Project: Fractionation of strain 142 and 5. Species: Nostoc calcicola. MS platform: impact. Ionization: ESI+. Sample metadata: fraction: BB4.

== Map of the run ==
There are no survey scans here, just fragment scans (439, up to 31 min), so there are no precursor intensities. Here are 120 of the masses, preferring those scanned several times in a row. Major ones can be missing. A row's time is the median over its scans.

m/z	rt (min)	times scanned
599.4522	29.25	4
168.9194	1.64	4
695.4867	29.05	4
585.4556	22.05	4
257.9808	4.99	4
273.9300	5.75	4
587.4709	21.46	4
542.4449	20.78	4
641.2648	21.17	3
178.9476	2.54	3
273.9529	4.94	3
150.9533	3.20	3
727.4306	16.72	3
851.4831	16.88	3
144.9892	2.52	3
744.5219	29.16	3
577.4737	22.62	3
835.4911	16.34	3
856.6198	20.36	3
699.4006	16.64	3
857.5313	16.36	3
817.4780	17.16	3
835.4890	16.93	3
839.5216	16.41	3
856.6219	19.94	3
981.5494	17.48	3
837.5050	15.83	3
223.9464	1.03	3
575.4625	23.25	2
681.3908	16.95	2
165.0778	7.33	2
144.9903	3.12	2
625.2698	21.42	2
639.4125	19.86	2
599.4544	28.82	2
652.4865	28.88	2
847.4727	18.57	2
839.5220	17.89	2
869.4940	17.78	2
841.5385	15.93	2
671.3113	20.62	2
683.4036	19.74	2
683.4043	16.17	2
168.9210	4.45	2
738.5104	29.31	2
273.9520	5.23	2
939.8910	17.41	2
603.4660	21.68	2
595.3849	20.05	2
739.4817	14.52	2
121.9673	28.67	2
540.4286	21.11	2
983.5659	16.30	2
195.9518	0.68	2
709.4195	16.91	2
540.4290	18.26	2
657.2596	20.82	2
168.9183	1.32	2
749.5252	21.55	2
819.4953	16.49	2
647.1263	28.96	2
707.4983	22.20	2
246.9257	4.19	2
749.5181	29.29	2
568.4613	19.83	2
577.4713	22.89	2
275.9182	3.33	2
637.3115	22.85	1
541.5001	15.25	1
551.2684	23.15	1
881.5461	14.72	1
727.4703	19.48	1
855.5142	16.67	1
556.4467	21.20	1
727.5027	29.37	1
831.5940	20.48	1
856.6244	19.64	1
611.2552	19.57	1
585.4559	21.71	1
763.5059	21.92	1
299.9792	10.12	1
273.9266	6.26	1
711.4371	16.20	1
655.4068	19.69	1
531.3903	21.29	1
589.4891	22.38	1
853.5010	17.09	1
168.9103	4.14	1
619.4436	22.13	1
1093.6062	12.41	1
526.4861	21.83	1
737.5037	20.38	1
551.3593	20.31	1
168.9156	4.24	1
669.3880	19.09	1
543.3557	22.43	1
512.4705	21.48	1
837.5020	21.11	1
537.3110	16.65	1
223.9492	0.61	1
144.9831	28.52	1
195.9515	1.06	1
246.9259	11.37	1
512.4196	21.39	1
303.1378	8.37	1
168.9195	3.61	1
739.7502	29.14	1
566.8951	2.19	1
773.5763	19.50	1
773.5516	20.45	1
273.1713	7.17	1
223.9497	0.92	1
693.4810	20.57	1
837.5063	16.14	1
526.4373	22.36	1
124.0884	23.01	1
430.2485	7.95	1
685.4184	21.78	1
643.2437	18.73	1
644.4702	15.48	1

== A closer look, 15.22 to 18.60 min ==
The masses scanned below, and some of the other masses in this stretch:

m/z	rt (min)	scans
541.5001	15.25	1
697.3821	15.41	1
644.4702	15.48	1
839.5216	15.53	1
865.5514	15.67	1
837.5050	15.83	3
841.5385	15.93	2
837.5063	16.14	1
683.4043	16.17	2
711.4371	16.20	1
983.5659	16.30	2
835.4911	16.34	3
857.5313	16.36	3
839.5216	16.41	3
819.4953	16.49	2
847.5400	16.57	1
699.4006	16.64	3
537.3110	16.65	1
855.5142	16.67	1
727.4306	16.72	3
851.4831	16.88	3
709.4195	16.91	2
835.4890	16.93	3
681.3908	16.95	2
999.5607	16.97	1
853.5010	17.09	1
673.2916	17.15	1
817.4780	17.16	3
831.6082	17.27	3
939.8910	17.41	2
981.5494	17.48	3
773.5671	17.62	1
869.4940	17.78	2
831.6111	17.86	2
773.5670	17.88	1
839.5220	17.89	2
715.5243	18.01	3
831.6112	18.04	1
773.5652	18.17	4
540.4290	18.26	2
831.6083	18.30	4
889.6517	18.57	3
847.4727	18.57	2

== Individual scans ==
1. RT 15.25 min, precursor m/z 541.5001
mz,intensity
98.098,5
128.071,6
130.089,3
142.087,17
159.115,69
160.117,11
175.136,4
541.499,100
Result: Candidate ion formulas, none certain: C32H65N2O4+ 0.53. Assuming C32H65N2O4+: fragment formulas: 159.115 C7H15N2O2+, 142.087 C7H12NO2+, 130.089 C6H12NO2+, 128.071 C6H10NO2+, 98.098 C6H12N+. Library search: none.

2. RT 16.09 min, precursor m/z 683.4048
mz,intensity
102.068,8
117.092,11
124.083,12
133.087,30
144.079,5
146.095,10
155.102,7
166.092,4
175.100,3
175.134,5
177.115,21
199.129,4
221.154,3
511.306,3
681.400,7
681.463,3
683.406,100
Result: Best ion formula, uncertain: C31H64KO13+. Confidence 0.51.
Possible structures for C31H64O13 [M+K]+ (probability): CC(CO)OCC(C)OCC(C)OCC(C)OCC(C)OCC(C)OCC(C)OCCOCCOCCOCCOCCO (in silico): 0.08; CC(O)COC(C)COC(C)COC(C)COC(C)COC(C)COC(C)COCCOCCOCCOCCOCCO (in silico): 0.03; not listed: 0.89
Peak assignments: m/z 117.092 C6H13O2+; m/z 175.134 C9H19O3+

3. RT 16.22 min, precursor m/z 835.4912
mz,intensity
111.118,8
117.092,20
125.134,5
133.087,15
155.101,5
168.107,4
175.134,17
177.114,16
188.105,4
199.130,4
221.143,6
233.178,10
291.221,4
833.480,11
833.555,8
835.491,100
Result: By mass alone: 125.134 C9H17+, 111.118 C8H15+. No confident formula. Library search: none.

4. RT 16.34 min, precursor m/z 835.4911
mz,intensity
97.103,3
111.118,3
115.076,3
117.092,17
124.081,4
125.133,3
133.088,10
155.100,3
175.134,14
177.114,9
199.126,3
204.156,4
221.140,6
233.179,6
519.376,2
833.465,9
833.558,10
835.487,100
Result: By mass alone: 125.133 C9H17+, 111.118 C8H15+, 97.103 C7H13+. No confident formula. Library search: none.

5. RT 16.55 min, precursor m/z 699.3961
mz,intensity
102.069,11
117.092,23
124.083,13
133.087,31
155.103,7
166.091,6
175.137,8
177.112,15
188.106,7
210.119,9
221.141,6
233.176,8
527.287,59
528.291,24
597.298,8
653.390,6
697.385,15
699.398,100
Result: Losses from the precursor: CH2O2 to 653.390. No confident formula. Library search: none.

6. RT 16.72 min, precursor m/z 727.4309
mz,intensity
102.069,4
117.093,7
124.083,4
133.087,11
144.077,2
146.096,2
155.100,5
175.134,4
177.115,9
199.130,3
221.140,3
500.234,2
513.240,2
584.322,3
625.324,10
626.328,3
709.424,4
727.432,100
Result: Losses from the precursor: H2O to 709.424. No confident formula. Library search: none.

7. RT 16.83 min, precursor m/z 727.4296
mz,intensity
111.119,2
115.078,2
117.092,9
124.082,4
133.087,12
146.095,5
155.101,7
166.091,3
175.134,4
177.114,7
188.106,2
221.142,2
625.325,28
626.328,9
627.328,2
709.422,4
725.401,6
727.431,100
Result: Losses from the precursor: H2O to 709.422. By mass alone: 115.078 C6H11O2+, 111.119 C8H15+. No confident formula. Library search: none.

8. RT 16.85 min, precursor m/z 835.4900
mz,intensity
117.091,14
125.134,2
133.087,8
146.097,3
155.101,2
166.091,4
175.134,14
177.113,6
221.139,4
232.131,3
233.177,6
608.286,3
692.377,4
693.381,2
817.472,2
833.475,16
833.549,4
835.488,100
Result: By mass alone: 125.134 C9H17+. No confident formula. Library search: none.

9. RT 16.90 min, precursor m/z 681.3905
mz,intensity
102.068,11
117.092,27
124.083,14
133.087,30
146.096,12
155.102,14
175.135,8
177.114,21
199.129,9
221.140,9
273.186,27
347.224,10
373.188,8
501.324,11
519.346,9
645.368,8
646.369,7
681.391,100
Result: Losses from the precursor: 2 H2O to 645.368, C6H12O6 to 501.324. No confident formula. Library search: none.

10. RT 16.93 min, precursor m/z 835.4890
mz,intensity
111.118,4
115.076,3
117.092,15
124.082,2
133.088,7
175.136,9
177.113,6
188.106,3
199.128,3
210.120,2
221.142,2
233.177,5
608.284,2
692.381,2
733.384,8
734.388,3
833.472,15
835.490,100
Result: By mass alone: 111.118 C8H15+. No confident formula. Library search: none.

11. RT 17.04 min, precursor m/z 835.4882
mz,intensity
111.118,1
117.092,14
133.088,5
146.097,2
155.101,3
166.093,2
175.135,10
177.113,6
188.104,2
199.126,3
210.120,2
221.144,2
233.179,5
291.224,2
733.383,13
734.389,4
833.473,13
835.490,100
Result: By mass alone: 111.118 C8H15+. No confident formula. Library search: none.

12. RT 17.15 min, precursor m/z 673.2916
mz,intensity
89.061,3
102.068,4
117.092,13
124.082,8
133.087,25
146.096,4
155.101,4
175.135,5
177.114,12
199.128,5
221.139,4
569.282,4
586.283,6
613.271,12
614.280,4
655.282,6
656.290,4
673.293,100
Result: Ion C34H40F3N4O7+; neutral C34H39F3N4O7, RDBE 16; structure open.
Peak assignments: m/z 102.068 C3H8N3O+; m/z 117.092 C6H13O2+; m/z 146.096 C10H12N+; m/z 613.271 C32H36F3N4O5+ (loss of C2H4O2); m/z 655.282 C34H38F3N4O6+ (loss of H2O); m/z 673.293 C34H40F3N4O7+ (precursor)

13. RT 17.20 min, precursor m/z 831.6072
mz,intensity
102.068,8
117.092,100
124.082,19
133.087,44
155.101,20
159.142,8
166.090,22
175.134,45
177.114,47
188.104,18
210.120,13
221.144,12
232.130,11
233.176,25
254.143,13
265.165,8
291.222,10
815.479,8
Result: Ion C42H87O15+, likely [M+H]+ of C42H86O15; structure open. This scan alone may not settle the call. Confidence 0.73.
Possible structures for C42H86O15 [M+H]+ (probability): CC(O)COC(C)COC(C)COC(C)COC(C)COC(C)COC(C)COC(C)COC(C)COC(C)COC(C)COC(C)COC(C)COC(C)CO: 0.13; not listed: 0.87
Peak assignments: m/z 117.092 C6H13O2+; m/z 175.134 C9H19O3+; m/z 265.165 C12H25O6+; m/z 291.222 C15H31O5+

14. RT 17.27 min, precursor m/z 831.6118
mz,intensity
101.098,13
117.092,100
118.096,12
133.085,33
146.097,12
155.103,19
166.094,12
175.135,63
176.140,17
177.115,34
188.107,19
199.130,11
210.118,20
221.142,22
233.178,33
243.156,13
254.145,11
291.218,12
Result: Ion C42H87O15+, likely [M+H]+ of C42H86O15; structure open. Confidence 0.78. Likely class: Organooxygen compounds.
Possible structures for C42H86O15 [M+H]+ (probability): CC(O)COC(C)COC(C)COC(C)COC(C)COC(C)COC(C)COC(C)COC(C)COC(C)COC(C)COC(C)COC(C)COC(C)CO: 0.13; not listed: 0.87
Peak assignments: m/z 101.098 C6H13O+; m/z 117.092 C6H13O2+; m/z 175.135 C9H19O3+; m/z 291.218 C15H31O5+

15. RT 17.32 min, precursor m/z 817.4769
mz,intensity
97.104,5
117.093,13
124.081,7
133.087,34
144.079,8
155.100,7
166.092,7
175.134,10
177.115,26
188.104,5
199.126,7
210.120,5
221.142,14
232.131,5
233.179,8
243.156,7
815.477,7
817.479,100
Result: By mass alone: 97.104 C7H13+. No confident formula. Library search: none.

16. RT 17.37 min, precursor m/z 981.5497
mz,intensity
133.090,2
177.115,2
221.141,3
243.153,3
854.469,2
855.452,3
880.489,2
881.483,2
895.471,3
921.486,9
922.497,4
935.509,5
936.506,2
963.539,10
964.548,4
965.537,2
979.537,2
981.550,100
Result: Losses from the precursor: H2O to 963.539, C2H6O to 935.509. No confident formula. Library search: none.

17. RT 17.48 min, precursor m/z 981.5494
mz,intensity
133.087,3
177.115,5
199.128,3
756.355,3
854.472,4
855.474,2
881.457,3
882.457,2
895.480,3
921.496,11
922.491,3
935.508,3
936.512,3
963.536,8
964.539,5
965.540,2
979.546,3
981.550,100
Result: Losses from the precursor: H2O to 963.536, C2H6O to 935.508. No confident formula. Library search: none.

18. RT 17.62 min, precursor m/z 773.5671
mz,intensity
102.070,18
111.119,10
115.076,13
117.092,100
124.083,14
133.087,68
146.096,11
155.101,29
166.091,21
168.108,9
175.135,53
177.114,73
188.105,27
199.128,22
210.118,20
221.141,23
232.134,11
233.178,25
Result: Ion C39H81O14+, likely [M+H]+ of C39H80O14; structure open. Confidence 0.79. Likely class: Organooxygen compounds.
Peak assignments: m/z 111.119 C8H15+; m/z 115.076 C6H11O2+; m/z 117.092 C6H13O2+; m/z 175.135 C9H19O3+

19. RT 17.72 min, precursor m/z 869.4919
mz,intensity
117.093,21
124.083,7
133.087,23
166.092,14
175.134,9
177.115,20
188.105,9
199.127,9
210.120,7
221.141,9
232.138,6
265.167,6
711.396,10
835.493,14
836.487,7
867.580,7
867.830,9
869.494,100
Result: No confident formula. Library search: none.

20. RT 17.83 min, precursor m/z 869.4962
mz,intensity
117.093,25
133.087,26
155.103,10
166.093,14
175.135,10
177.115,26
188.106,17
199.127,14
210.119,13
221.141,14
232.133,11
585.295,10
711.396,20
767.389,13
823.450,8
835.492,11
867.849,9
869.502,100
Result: Losses from the precursor: C2H6O to 823.450. No confident formula. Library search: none.

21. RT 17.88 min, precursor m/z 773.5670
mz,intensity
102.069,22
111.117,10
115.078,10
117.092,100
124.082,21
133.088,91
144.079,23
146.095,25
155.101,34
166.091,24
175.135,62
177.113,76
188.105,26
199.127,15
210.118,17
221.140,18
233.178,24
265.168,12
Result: Ion C39H81O14+, likely [M+H]+ of C39H80O14; structure open. Confidence 0.79. Likely class: Organooxygen compounds.
Peak assignments: m/z 111.117 C8H15+; m/z 115.078 C6H11O2+; m/z 117.092 C6H13O2+; m/z 175.135 C9H19O3+; m/z 265.168 C12H25O6+

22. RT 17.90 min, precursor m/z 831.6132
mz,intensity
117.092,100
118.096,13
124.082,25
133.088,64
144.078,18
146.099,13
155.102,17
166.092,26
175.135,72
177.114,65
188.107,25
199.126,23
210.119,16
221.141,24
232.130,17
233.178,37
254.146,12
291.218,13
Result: Ion C42H87O15+, likely [M+H]+ of C42H86O15; structure open. Confidence 0.78. Likely class: Organooxygen compounds.
Possible structures for C42H86O15 [M+H]+ (probability): CC(O)COC(C)COC(C)COC(C)COC(C)COC(C)COC(C)COC(C)COC(C)COC(C)COC(C)COC(C)COC(C)COC(C)CO: 0.13; not listed: 0.87
Peak assignments: m/z 117.092 C6H13O2+; m/z 175.135 C9H19O3+; m/z 291.218 C15H31O5+

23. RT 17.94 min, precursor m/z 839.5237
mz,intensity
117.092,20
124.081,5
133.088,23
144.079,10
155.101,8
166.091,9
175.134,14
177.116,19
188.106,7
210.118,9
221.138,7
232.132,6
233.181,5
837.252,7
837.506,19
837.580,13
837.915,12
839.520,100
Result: No confident formula. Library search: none.

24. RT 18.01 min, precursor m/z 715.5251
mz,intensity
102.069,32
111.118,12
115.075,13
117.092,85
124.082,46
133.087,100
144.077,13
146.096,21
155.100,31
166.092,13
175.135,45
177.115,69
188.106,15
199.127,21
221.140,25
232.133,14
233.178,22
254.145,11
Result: Best ion formula, uncertain: C36H75O13+. Confidence 0.58.
Peak assignments: m/z 111.118 C8H15+; m/z 115.075 C6H11O2+; m/z 117.092 C6H13O2+; m/z 175.135 C9H19O3+

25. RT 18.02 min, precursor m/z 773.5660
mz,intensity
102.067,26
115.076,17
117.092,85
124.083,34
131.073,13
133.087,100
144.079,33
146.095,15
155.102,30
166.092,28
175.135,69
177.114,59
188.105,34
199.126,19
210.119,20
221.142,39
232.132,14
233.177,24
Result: Ion C39H81O14+, likely [M+H]+ of C39H80O14; structure open. Confidence 0.79. Likely class: Organooxygen compounds.
Peak assignments: m/z 115.076 C6H11O2+; m/z 117.092 C6H13O2+; m/z 175.135 C9H19O3+

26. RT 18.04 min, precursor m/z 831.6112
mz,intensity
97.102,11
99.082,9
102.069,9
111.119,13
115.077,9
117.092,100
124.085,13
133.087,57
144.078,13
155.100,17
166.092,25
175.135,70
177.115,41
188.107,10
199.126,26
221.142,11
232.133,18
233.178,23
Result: Ion C42H87O15+, likely [M+H]+ of C42H86O15; structure open. Confidence 0.79. Likely class: Organooxygen compounds.
Possible structures for C42H86O15 [M+H]+ (probability): CC(O)COC(C)COC(C)COC(C)COC(C)COC(C)COC(C)COC(C)COC(C)COC(C)COC(C)COC(C)COC(C)COC(C)CO: 0.13; not listed: 0.87
Peak assignments: m/z 97.102 C7H13+; m/z 99.082 C6H11O+; m/z 111.119 C8H15+; m/z 115.077 C6H11O2+; m/z 117.092 C6H13O2+; m/z 175.135 C9H19O3+

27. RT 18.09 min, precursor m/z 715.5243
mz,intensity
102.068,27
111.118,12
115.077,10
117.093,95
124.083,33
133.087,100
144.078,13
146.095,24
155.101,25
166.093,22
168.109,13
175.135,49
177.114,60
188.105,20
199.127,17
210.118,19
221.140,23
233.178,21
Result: Best ion formula, uncertain: C36H75O13+. Confidence 0.58.
Peak assignments: m/z 111.118 C8H15+; m/z 115.077 C6H11O2+; m/z 117.093 C6H13O2+; m/z 175.135 C9H19O3+

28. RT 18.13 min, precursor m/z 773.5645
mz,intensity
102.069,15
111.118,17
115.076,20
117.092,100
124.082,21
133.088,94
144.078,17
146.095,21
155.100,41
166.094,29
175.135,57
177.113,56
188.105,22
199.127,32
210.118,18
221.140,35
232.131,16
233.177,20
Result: Ion C39H81O14+, likely [M+H]+ of C39H80O14; structure open. Confidence 0.79. Likely class: Organooxygen compounds.
Peak assignments: m/z 111.118 C8H15+; m/z 115.076 C6H11O2+; m/z 117.092 C6H13O2+; m/z 175.135 C9H19O3+

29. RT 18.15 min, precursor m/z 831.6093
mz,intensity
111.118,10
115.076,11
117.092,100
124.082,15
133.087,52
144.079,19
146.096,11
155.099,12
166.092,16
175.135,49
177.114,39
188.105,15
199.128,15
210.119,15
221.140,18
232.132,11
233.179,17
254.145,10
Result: Ion C42H87O15+, likely [M+H]+ of C42H86O15; structure open. This scan alone may not settle the call. Confidence 0.71.
Possible structures for C42H86O15 [M+H]+ (probability): CC(O)COC(C)COC(C)COC(C)COC(C)COC(C)COC(C)COC(C)COC(C)COC(C)COC(C)COC(C)COC(C)COC(C)CO: 0.13; not listed: 0.87
Peak assignments: m/z 111.118 C8H15+; m/z 115.076 C6H11O2+; m/z 117.092 C6H13O2+; m/z 175.135 C9H19O3+

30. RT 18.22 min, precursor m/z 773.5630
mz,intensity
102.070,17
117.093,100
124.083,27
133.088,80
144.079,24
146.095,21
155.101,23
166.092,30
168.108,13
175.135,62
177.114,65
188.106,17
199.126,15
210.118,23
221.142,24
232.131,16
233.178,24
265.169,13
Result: Ion C39H81O14+, likely [M+H]+ of C39H80O14; structure open. Confidence 0.79. Likely class: Organooxygen compounds.
Peak assignments: m/z 117.093 C6H13O2+; m/z 175.135 C9H19O3+; m/z 265.169 C12H25O6+

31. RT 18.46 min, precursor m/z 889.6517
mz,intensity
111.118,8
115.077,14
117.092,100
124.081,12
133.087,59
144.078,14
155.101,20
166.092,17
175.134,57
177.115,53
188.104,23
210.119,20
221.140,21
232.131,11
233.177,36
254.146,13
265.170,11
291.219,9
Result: Ion C45H93O16+, likely [M+H]+ of C45H92O16; structure open. Confidence 0.92.
Possible structures for C45H92O16 [M+H]+ (probability): CC(O)COC(C)COC(C)COC(C)COC(C)COC(C)COC(C)COC(C)COC(C)COC(C)COC(C)COC(C)COC(C)COC(C)COC(C)CO: 0.36; not listed: 0.64
Peak assignments: m/z 111.118 C8H15+; m/z 115.077 C6H11O2+; m/z 117.092 C6H13O2+; m/z 175.134 C9H19O3+; m/z 291.219 C15H31O5+

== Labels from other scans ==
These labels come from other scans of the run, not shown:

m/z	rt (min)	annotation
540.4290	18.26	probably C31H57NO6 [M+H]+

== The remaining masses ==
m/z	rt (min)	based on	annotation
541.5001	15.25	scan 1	unknown
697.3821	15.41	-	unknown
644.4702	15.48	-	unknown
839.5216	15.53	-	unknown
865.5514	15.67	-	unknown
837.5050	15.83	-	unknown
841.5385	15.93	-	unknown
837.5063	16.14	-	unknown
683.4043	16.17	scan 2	tentatively C31H64KO13+
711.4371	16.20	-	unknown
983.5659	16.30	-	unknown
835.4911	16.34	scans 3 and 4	unknown
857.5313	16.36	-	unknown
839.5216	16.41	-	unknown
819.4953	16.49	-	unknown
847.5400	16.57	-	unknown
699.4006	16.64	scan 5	unknown
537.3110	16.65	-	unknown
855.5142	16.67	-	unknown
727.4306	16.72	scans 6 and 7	unknown
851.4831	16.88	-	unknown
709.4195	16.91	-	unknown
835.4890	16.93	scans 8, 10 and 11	unknown
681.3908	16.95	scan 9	unknown
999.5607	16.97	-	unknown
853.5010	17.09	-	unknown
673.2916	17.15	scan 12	C34H40F3N4O7+
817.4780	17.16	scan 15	unknown
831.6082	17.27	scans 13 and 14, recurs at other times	probably C42H86O15 [M+H]+ (perhaps background, or a peak's tail)
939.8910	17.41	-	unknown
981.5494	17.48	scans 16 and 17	unknown
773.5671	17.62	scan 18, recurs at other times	probably C39H80O14 [M+H]+ (perhaps background, or a peak's tail)
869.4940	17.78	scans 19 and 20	unknown
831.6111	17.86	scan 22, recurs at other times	probably C42H86O15 [M+H]+ (perhaps background, or a peak's tail)
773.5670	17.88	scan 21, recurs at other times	probably C39H80O14 [M+H]+ (perhaps background, or a peak's tail)
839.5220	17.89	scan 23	unknown
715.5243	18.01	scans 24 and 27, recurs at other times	tentatively C36H75O13+ (perhaps background, or a peak's tail)
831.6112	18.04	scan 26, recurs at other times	probably C42H86O15 [M+H]+ (perhaps background, or a peak's tail)
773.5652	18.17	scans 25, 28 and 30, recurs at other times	probably C39H80O14 [M+H]+ (perhaps background, or a peak's tail)
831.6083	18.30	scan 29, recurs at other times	probably C42H86O15 [M+H]+ (perhaps background, or a peak's tail)
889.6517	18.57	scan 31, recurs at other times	probably C45H92O16 [M+H]+ (perhaps background, or a peak's tail)
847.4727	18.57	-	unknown